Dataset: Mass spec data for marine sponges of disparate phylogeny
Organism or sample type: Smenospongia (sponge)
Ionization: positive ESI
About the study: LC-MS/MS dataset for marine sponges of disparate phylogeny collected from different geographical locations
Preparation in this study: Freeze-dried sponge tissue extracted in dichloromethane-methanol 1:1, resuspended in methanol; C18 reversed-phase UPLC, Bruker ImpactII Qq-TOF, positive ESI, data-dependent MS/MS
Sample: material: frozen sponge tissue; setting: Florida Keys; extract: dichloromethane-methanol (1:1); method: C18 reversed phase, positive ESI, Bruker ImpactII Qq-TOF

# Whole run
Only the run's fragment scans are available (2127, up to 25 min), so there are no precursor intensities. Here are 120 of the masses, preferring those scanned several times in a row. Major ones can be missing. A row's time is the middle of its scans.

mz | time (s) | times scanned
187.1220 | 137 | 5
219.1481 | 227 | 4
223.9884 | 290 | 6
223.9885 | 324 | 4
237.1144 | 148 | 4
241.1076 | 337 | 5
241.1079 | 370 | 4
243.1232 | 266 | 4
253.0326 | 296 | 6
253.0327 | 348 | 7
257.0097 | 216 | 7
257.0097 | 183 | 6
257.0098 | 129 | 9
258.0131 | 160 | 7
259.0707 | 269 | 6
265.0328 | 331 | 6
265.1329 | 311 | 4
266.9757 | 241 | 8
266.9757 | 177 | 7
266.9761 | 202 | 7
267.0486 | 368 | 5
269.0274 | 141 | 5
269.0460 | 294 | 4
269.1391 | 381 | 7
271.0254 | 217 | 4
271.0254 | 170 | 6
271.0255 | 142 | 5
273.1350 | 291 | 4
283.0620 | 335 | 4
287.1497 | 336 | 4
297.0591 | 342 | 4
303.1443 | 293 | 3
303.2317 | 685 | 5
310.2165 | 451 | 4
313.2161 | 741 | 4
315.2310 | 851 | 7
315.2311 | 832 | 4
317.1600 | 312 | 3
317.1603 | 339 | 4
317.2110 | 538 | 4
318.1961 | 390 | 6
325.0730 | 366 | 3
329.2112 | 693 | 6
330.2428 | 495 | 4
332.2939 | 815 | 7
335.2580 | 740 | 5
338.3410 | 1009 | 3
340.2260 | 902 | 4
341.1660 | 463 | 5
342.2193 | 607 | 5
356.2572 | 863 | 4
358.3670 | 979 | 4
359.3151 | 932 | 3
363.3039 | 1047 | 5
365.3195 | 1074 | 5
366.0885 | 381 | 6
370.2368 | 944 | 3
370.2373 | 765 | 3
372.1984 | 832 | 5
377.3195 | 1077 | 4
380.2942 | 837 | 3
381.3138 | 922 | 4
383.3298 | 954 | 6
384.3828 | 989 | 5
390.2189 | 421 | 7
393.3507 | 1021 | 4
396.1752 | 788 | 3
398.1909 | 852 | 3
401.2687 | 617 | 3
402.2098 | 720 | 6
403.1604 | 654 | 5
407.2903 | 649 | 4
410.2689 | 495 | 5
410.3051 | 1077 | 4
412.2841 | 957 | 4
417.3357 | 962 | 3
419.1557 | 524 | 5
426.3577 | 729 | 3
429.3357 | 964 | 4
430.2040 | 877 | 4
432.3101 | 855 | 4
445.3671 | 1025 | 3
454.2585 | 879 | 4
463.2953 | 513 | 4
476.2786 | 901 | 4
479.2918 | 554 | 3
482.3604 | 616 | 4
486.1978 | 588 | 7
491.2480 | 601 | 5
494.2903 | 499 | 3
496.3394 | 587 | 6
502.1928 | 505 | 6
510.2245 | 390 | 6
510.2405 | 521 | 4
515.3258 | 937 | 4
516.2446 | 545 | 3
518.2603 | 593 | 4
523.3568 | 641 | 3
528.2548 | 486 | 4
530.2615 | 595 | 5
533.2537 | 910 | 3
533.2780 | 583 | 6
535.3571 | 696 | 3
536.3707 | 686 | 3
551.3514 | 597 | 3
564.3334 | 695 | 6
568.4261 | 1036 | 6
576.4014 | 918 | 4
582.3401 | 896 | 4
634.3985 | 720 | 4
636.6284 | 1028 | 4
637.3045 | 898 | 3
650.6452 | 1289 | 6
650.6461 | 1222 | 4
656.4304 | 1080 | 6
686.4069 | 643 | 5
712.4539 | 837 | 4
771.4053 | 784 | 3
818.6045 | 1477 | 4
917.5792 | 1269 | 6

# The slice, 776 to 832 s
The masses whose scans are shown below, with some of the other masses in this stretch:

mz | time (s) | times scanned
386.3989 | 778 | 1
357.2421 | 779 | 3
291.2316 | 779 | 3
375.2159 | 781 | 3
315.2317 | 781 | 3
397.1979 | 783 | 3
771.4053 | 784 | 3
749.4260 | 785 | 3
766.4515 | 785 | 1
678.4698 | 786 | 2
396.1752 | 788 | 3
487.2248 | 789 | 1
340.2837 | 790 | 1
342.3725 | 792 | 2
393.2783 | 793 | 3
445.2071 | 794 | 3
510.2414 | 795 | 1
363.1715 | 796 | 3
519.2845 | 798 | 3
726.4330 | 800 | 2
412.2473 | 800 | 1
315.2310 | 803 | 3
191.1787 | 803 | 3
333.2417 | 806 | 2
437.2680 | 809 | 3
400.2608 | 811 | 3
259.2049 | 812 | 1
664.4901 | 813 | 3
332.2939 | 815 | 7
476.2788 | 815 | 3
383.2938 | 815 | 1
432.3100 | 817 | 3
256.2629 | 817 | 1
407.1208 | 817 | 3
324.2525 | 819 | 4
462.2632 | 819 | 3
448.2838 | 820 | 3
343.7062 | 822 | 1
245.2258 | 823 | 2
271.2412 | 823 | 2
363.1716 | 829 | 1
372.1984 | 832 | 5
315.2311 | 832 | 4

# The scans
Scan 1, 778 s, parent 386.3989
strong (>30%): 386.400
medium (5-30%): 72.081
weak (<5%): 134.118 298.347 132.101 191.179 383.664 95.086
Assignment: The ion is C24H52NO2+. Confidence 1.00.
Peak formulas, by exact mass:
  m/z 386.400 precursor
  m/z 298.347 C20H44N+ (C4H8O2 lost)
  m/z 134.118 C6H16NO2+
  m/z 132.101 C6H14NO2+
  m/z 95.086 C7H11+
  m/z 72.081 C4H10N+

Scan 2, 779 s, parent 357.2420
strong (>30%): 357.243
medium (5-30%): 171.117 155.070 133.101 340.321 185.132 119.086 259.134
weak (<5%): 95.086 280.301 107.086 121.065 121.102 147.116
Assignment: The ion is C23H33O3+. Confidence 0.91.
Peak formulas, by exact mass:
  m/z 357.243 precursor
  m/z 259.134 C16H19O3+ (C7H14 lost)
  m/z 185.132 C14H17+
  m/z 171.117 C13H15+
  m/z 155.070 C8H11O3+
  m/z 147.116 C11H15+
  m/z 133.101 C10H13+
  m/z 121.102 C9H13+
  m/z 121.065 C8H9O+
  m/z 119.086 C9H11+
  m/z 107.086 C8H11+
  m/z 95.086 C7H11+

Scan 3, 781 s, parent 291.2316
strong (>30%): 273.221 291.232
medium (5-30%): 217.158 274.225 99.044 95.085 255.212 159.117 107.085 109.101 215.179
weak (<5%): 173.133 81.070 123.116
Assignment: Ion C19H31O2+, likely [M+H]+ of C19H30O2; structure open. Confidence 0.84.
Peak formulas, by exact mass:
  m/z 291.232 precursor
  m/z 273.221 C19H29O+ (H2O lost)
  m/z 255.212 C19H27+ (2 H2O lost)
  m/z 217.158 C15H21O+ (C4H10O lost)
  m/z 215.179 C16H23+ (C3H8O2 lost)
  m/z 173.133 C13H17+
  m/z 159.117 C12H15+
  m/z 123.116 C9H15+
  m/z 109.101 C8H13+
  m/z 107.085 C8H11+
  m/z 99.044 C5H7O2+
  m/z 95.085 C7H11+
  m/z 81.070 C6H9+

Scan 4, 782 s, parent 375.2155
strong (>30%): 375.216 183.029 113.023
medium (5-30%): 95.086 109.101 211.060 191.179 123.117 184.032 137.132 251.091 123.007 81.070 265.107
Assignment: Ion C22H31O5+, likely [M+H]+ of C22H30O5; structure open. Confidence 0.98.
Peak formulas, by exact mass:
  m/z 375.216 precursor
  m/z 265.107 C14H17O5+
  m/z 251.091 C13H15O5+
  m/z 211.060 C10H11O5+
  m/z 183.029 C8H7O5+
  m/z 137.132 C10H17+
  m/z 123.117 C9H15+
  m/z 113.023 C5H5O3+
  m/z 109.101 C8H13+
  m/z 95.086 C7H11+
  m/z 81.070 C6H9+

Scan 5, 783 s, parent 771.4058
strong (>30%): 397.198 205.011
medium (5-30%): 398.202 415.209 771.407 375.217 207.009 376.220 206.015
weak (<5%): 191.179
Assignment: Appears at about the same time as scan 4, and together they fit one molecule, C22H30O5, as [M+H]+ there and [2M+Na]+ here. So this ion is probably C44H60NaO10+.
Peak formulas, by exact mass:
  m/z 771.407 precursor
  m/z 205.011 C8H6NaO5+

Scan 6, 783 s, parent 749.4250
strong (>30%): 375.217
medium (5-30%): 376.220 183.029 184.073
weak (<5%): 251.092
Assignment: Appears at about the same time as scan 4, and together they fit one molecule, C22H30O5, as [M+H]+ there and [2M+H]+ here. So this ion is probably C44H61O10+.
Peak formulas, by exact mass:
  m/z 375.217 C22H31O5+
  m/z 251.092 C13H15O5+
  m/z 183.029 C8H7O5+

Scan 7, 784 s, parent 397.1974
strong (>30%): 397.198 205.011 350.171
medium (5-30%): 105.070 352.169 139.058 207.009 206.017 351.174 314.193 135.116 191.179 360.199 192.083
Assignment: Appears at about the same time as scan 4, and together they fit one molecule, C22H30O5, as [M+H]+ there and [M+Na]+ here. So this ion is probably C22H30NaO5+.

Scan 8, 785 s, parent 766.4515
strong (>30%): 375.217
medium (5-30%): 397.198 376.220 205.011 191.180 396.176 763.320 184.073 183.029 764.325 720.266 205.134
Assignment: Elutes with scan 4, and together they fit one molecule, C22H30O5, as [M+H]+ there and [2M+NH4]+ here. So this ion is probably C44H64NO10+.
Peak formulas, by exact mass:
  m/z 397.198 C24H29O5+
  m/z 396.176 C30H22N+
  m/z 375.217 C22H31O5+
  m/z 183.029 C8H7O5+

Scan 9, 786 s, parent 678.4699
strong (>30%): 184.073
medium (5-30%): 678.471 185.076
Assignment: The ion is C35H69NO9P+. Confidence 0.98. Likely class: Glycerophospholipids.
Peak formulas, by exact mass:
  m/z 678.471 precursor
  m/z 184.073 C5H15NO4P+

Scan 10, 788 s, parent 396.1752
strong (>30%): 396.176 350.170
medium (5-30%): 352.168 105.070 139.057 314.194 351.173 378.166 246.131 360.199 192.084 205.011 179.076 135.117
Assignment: Mass differences fit H2O to 378.166, HCl to 360.199, CH2O2 to 350.170. Fragments with one fitting formula: 135.117 C10H15+, 105.070 C8H9+.

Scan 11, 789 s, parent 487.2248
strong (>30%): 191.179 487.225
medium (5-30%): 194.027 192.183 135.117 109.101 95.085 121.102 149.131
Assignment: Fragments with one fitting formula: 135.117 C10H15+, 121.102 C9H13+, 109.101 C8H13+, 95.085 C7H11+.

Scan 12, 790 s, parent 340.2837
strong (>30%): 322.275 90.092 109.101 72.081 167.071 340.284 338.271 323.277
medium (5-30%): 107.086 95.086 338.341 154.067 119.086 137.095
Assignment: Ion C20H38NO3+, likely [M+H]+ of C20H37NO3; structure open. Confidence 0.79.
Peak formulas, by exact mass:
  m/z 340.284 precursor
  m/z 322.275 C20H36NO2+ (H2O lost)
  m/z 167.071 C9H11O3+
  m/z 137.095 C9H13O+
  m/z 119.086 C9H11+
  m/z 109.101 C8H13+
  m/z 107.086 C8H11+
  m/z 95.086 C7H11+
  m/z 90.092 C4H12NO+
  m/z 72.081 C4H10N+

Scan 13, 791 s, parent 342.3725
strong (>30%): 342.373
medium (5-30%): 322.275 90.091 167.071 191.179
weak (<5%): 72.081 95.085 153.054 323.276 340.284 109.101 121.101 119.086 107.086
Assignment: The ion is C22H48NO+. This scan alone may not settle the call.

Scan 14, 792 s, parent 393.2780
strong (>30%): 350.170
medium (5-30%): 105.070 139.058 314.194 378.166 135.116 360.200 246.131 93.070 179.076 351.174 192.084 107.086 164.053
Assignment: Fragments with one fitting formula: 135.116 C10H15+, 107.086 C8H11+, 105.070 C8H9+, 93.070 C7H9+.

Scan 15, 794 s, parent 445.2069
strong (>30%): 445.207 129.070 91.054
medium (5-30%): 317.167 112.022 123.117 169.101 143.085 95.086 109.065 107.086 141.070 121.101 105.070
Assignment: Tentatively Conulothiazole C, CC(=CC(C)CC(C)CCC(=CCl)Cc1ccccc1)C(=O)NC(C)c1nccs1 (C25H33ClN2OS, [M+H]+). Confidence 0.59.
Peak formulas, by exact mass:
  m/z 445.207 precursor
  m/z 169.101 C13H13+
  m/z 143.085 C11H11+
  m/z 141.070 C11H9+
  m/z 129.070 C10H9+
  m/z 123.117 C9H15+
  m/z 121.101 C9H13+
  m/z 112.022 C5H6NS+
  m/z 109.065 C7H9O+
  m/z 107.086 C8H11+
  m/z 105.070 C8H9+
  m/z 95.086 C7H11+
  m/z 91.054 C7H7+
Structure candidates for C25H33ClN2OS [M+H]+, most likely first:
  Conulothiazole C, CC(=CC(C)CC(C)CCC(=CCl)Cc1ccccc1)C(=O)NC(C)c1nccs1, p=0.59
  other, p=0.41

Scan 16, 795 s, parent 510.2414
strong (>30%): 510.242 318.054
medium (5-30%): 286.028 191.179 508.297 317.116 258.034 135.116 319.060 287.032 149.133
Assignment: Fragments with one fitting formula: 149.133 C11H17+, 135.116 C10H15+.

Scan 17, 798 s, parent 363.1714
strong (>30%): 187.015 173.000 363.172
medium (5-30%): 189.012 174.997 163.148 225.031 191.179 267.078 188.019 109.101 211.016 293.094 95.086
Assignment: The ion is C21H28ClO3+. Confidence 0.93.
Peak formulas, by exact mass:
  m/z 363.172 precursor
  m/z 293.094 C16H18ClO3+ (C5H10 lost)
  m/z 267.078 C14H16ClO3+ (C7H12 lost)
  m/z 225.031 C11H10ClO3+
  m/z 211.016 C10H8ClO3+
  m/z 187.015 C8H8ClO3+
  m/z 173.000 C7H6ClO3+
  m/z 163.148 C12H19+
  m/z 109.101 C8H13+
  m/z 95.086 C7H11+

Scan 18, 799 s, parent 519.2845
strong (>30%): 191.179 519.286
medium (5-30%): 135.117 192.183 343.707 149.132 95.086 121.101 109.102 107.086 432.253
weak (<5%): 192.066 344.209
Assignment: Fragments with one fitting formula: 149.132 C11H17+, 135.117 C10H15+, 121.101 C9H13+, 109.102 C8H13+, 107.086 C8H11+, 95.086 C7H11+. Ranked ion formulas (unconfirmed): C31H39N2O5+ 0.09.

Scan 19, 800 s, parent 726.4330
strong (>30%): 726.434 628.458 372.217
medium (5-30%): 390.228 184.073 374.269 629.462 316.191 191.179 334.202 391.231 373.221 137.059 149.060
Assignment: Mass differences fit H3PO4 to 628.458. Ranked ion formulas (unconfirmed): C38H65NO10P+ 0.24.

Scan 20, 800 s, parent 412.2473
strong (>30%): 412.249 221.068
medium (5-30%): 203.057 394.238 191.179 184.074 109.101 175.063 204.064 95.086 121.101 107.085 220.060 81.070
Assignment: Best formula C25H33NO4 as [M+H]+; not identified further.
Peak formulas, by exact mass:
  m/z 412.249 precursor
  m/z 394.238 C25H32NO3+ (H2O lost)
  m/z 221.068 C11H11NO4+•
  m/z 220.060 C11H10NO4+
  m/z 204.064 C11H10NO3+
  m/z 203.057 C11H9NO3+•
  m/z 175.063 C10H9NO2+•
  m/z 121.101 C9H13+
  m/z 109.101 C8H13+
  m/z 107.085 C8H11+
  m/z 95.086 C7H11+
  m/z 81.070 C6H9+

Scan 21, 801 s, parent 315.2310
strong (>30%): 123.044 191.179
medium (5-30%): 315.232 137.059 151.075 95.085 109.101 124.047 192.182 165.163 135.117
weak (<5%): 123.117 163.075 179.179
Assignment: Ion C21H31O2+, likely [M+H]+ of C21H30O2; structure open. Confidence 0.89.
Peak formulas, by exact mass:
  m/z 315.232 precursor
  m/z 179.179 C13H23+
  m/z 165.163 C12H21+
  m/z 163.075 C10H11O2+
  m/z 151.075 C9H11O2+
  m/z 137.059 C8H9O2+
  m/z 135.117 C10H15+
  m/z 123.117 C9H15+
  m/z 123.044 C7H7O2+
  m/z 109.101 C8H13+
  m/z 95.085 C7H11+
Structure candidates for C21H30O2 [M+H]+, most likely first:
  CC1=CCC2C(C)(C)CCCC2(C)C1Cc1cc(O)ccc1O, p=0.10
  CC1CCC2C(C)(C)CCCC23Oc2ccc(O)cc2CC13C, p=0.05
  CC1(C)CCCC2(C)C1CCC1(C)Oc3ccc(O)cc3CC12, p=0.05
  CC1(C)CCCC2(C)C1CCC1(C)Oc3cccc(O)c3CC12, p=0.04
  CC1CCC2=C(CCCC2(C)C)C1(C)Cc1cc(O)ccc1O, p=0.03
  other, p=0.73

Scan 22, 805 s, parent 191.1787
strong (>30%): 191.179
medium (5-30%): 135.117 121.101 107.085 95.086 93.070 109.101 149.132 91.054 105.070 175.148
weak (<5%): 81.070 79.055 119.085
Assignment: The ion is C14H23+. Confidence 1.00.
Peak formulas, by exact mass:
  m/z 175.148 C13H19+ (CH4 lost)
  m/z 149.132 C11H17+ (C3H6 lost)
  m/z 135.117 C10H15+ (C4H8 lost)
  m/z 121.101 C9H13+ (C5H10 lost)
  m/z 119.085 C9H11+ (C5H12 lost)
  m/z 109.101 C8H13+ (C6H10 lost)
  m/z 107.085 C8H11+ (C6H12 lost)
  m/z 105.070 C8H9+ (C6H14 lost)
  m/z 95.086 C7H11+ (C7H12 lost)
  m/z 93.070 C7H9+ (C7H14 lost)
  m/z 91.054 C7H7+
  m/z 81.070 C6H9+
  m/z 79.055 C6H7+

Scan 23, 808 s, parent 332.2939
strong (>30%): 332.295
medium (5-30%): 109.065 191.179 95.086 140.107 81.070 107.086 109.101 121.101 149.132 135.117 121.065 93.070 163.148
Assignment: Ion C22H38NO+, likely [M+H]+ of C22H37NO; structure open. Confidence 0.73.
Peak formulas, by exact mass:
  m/z 332.295 precursor
  m/z 163.148 C12H19+
  m/z 149.132 C11H17+
  m/z 140.107 C8H14NO+
  m/z 135.117 C10H15+
  m/z 121.101 C9H13+
  m/z 121.065 C8H9O+
  m/z 109.101 C8H13+
  m/z 109.065 C7H9O+
  m/z 107.086 C8H11+
  m/z 95.086 C7H11+
  m/z 93.070 C7H9+
  m/z 81.070 C6H9+
Structure candidates for C22H37NO [M+H]+, most likely first:
  CC(=O)NCC=C(C)CCC=C(C)CCC=C(C)CCC=C(C)C, p=0.21
  other, p=0.79

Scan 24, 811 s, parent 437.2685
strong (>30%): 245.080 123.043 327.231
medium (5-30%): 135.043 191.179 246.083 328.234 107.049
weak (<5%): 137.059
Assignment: Tentative composition C28H37O4+. Confidence 0.51.
Peak formulas, by exact mass:
  m/z 327.231 C22H31O2+
  m/z 245.080 C14H13O4+
  m/z 137.059 C8H9O2+
  m/z 135.043 C8H7O2+
  m/z 123.043 C7H7O2+
  m/z 107.049 C7H7O+

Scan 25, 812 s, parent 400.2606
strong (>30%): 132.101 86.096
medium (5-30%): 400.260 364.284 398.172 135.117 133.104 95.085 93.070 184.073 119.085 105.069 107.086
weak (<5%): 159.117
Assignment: Tentative composition C26H35NNaO+. This ion alone may not settle the call. Much of the strong signal is not assigned to this ion.

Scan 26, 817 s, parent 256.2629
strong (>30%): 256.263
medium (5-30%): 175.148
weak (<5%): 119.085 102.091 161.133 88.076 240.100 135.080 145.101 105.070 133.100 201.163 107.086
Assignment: Tentative composition C16H34NO+.

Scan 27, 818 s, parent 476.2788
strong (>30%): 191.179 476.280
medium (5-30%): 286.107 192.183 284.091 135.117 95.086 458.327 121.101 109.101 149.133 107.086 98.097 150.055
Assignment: Fragments with one fitting formula: 149.133 C11H17+, 135.117 C10H15+, 121.101 C9H13+, 109.101 C8H13+, 107.086 C8H11+, 98.097 C6H12N+, 95.086 C7H11+. Ranked ion formulas (unconfirmed): C30H38NO4+ 0.41.

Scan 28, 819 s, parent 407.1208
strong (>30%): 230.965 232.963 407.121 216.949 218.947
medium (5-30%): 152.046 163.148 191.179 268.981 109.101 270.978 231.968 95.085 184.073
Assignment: Fragments with one fitting formula: 163.148 C12H19+, 109.101 C8H13+, 95.085 C7H11+.

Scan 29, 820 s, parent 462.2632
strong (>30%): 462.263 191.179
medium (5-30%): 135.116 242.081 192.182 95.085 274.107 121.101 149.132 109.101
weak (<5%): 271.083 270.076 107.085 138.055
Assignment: Ranked ion formulas (unconfirmed): C29H36NO4+ 0.65. Top candidate: [M+H]+ of C29H35NO4. Under C29H36NO4+: fragment formulas: 274.107 C15H16NO4+, 270.076 C15H12NO4+, 242.081 C14H12NO3+, 149.132 C11H17+, 138.055 C7H8NO2+, 135.116 C10H15+, 121.101 C9H13+, 109.101 C8H13+, 107.085 C8H11+, 95.085 C7H11+.

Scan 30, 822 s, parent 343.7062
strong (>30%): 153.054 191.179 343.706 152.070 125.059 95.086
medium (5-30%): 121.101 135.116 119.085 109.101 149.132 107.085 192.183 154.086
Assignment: Fragments with one fitting formula: 135.116 C10H15+, 119.085 C9H11+, 109.101 C8H13+, 107.085 C8H11+, 95.086 C7H11+.

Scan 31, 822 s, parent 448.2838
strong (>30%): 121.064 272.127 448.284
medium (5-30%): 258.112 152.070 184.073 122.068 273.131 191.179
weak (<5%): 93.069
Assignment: Ion C29H38NO3+, likely [M+H]+ of C29H37NO3; structure open. Confidence 0.98. Likely class: Prenol lipids.
Peak formulas, by exact mass:
  m/z 448.284 precursor
  m/z 272.127 C16H18NO3+
  m/z 258.112 C15H16NO3+
  m/z 152.070 C8H10NO2+
  m/z 121.064 C8H9O+
  m/z 93.069 C7H9+

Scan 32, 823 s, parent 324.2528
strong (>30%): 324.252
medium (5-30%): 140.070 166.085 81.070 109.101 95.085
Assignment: The ion is C19H34NO3+. Confidence 0.99.
Peak formulas, by exact mass:
  m/z 324.252 precursor
  m/z 166.085 C9H12NO2+
  m/z 140.070 C7H10NO2+
  m/z 109.101 C8H13+
  m/z 95.085 C7H11+
  m/z 81.070 C6H9+

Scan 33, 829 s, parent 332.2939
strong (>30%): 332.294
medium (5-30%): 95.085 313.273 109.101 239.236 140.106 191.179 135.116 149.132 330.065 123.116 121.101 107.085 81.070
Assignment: The ion is C22H38NO+. Confidence 0.96.
Peak formulas, by exact mass:
  m/z 332.294 precursor
  m/z 239.236 C16H31O+ (C6H7N lost)
  m/z 149.132 C11H17+
  m/z 140.106 C8H14NO+
  m/z 135.116 C10H15+
  m/z 123.116 C9H15+
  m/z 121.101 C9H13+
  m/z 109.101 C8H13+
  m/z 107.085 C8H11+
  m/z 95.085 C7H11+
  m/z 81.070 C6H9+

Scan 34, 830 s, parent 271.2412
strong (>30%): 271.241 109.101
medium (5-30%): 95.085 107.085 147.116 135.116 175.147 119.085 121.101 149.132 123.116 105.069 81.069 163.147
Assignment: The ion is C20H31+. Confidence 1.00.
Peak formulas, by exact mass:
  m/z 271.241 precursor
  m/z 175.147 C13H19+ (C7H12 lost)
  m/z 163.147 C12H19+
  m/z 149.132 C11H17+
  m/z 147.116 C11H15+
  m/z 135.116 C10H15+
  m/z 123.116 C9H15+
  m/z 121.101 C9H13+
  m/z 119.085 C9H11+
  m/z 109.101 C8H13+
  m/z 107.085 C8H11+
  m/z 105.069 C8H9+
  m/z 95.085 C7H11+
  m/z 81.069 C6H9+

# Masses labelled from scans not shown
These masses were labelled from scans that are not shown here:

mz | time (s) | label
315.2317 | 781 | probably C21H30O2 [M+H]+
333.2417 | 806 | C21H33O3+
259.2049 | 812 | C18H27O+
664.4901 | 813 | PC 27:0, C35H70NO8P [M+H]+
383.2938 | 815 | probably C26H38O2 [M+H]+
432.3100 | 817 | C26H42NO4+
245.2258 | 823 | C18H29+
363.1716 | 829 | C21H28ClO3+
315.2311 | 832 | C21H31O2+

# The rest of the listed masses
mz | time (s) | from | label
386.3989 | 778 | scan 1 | C24H52NO2+
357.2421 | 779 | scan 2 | C23H33O3+
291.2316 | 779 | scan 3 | probably C19H30O2 [M+H]+
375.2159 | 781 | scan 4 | probably C22H30O5 [M+H]+
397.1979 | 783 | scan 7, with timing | probably [M+Na]+ of the molecule that gives 375.2159 (C22H30O5)
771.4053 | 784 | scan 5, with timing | probably [2M+Na]+ of the molecule that gives 375.2159 (C22H30O5)
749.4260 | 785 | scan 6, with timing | probably [2M+H]+ of the molecule that gives 375.2159 (C22H30O5)
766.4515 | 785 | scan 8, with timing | probably [2M+NH4]+ of the molecule that gives 375.2159 (C22H30O5)
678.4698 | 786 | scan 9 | C35H69NO9P+
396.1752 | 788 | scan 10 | unknown
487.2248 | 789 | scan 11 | unknown
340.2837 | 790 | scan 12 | probably C20H37NO3 [M+H]+
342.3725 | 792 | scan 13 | probably C22H48NO+
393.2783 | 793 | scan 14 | unknown
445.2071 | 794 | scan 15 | tentatively Conulothiazole C, C25H33ClN2OS [M+H]+
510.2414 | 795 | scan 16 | unknown
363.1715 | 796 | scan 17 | C21H28ClO3+
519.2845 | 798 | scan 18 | unknown
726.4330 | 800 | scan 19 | unknown
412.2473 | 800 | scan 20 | probably C25H33NO4 [M+H]+
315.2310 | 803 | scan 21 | probably C21H30O2 [M+H]+
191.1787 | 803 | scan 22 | C14H23+
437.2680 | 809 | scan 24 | tentatively C28H37O4+
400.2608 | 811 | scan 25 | tentatively C26H35NNaO+ (the spectrum may be mixed)
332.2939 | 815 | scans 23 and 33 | probably C22H37NO [M+H]+
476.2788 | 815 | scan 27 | unknown
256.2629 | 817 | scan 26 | tentatively C16H34NO+
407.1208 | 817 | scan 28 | unknown
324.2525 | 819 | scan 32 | C19H34NO3+
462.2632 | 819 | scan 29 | unknown
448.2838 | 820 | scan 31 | probably C29H37NO3 [M+H]+
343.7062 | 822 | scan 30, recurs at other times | unknown (perhaps background, or a peak's tail)
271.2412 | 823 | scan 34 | C20H31+
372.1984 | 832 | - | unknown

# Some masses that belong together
- At 781 s, 5 masses probably come from one molecule, C22H30O5: 375.2159 [M+H]+, 397.1979 [M+Na]+, 749.4260 [2M+H]+, 771.4053 [2M+Na]+ and 766.4515 [2M+NH4]+.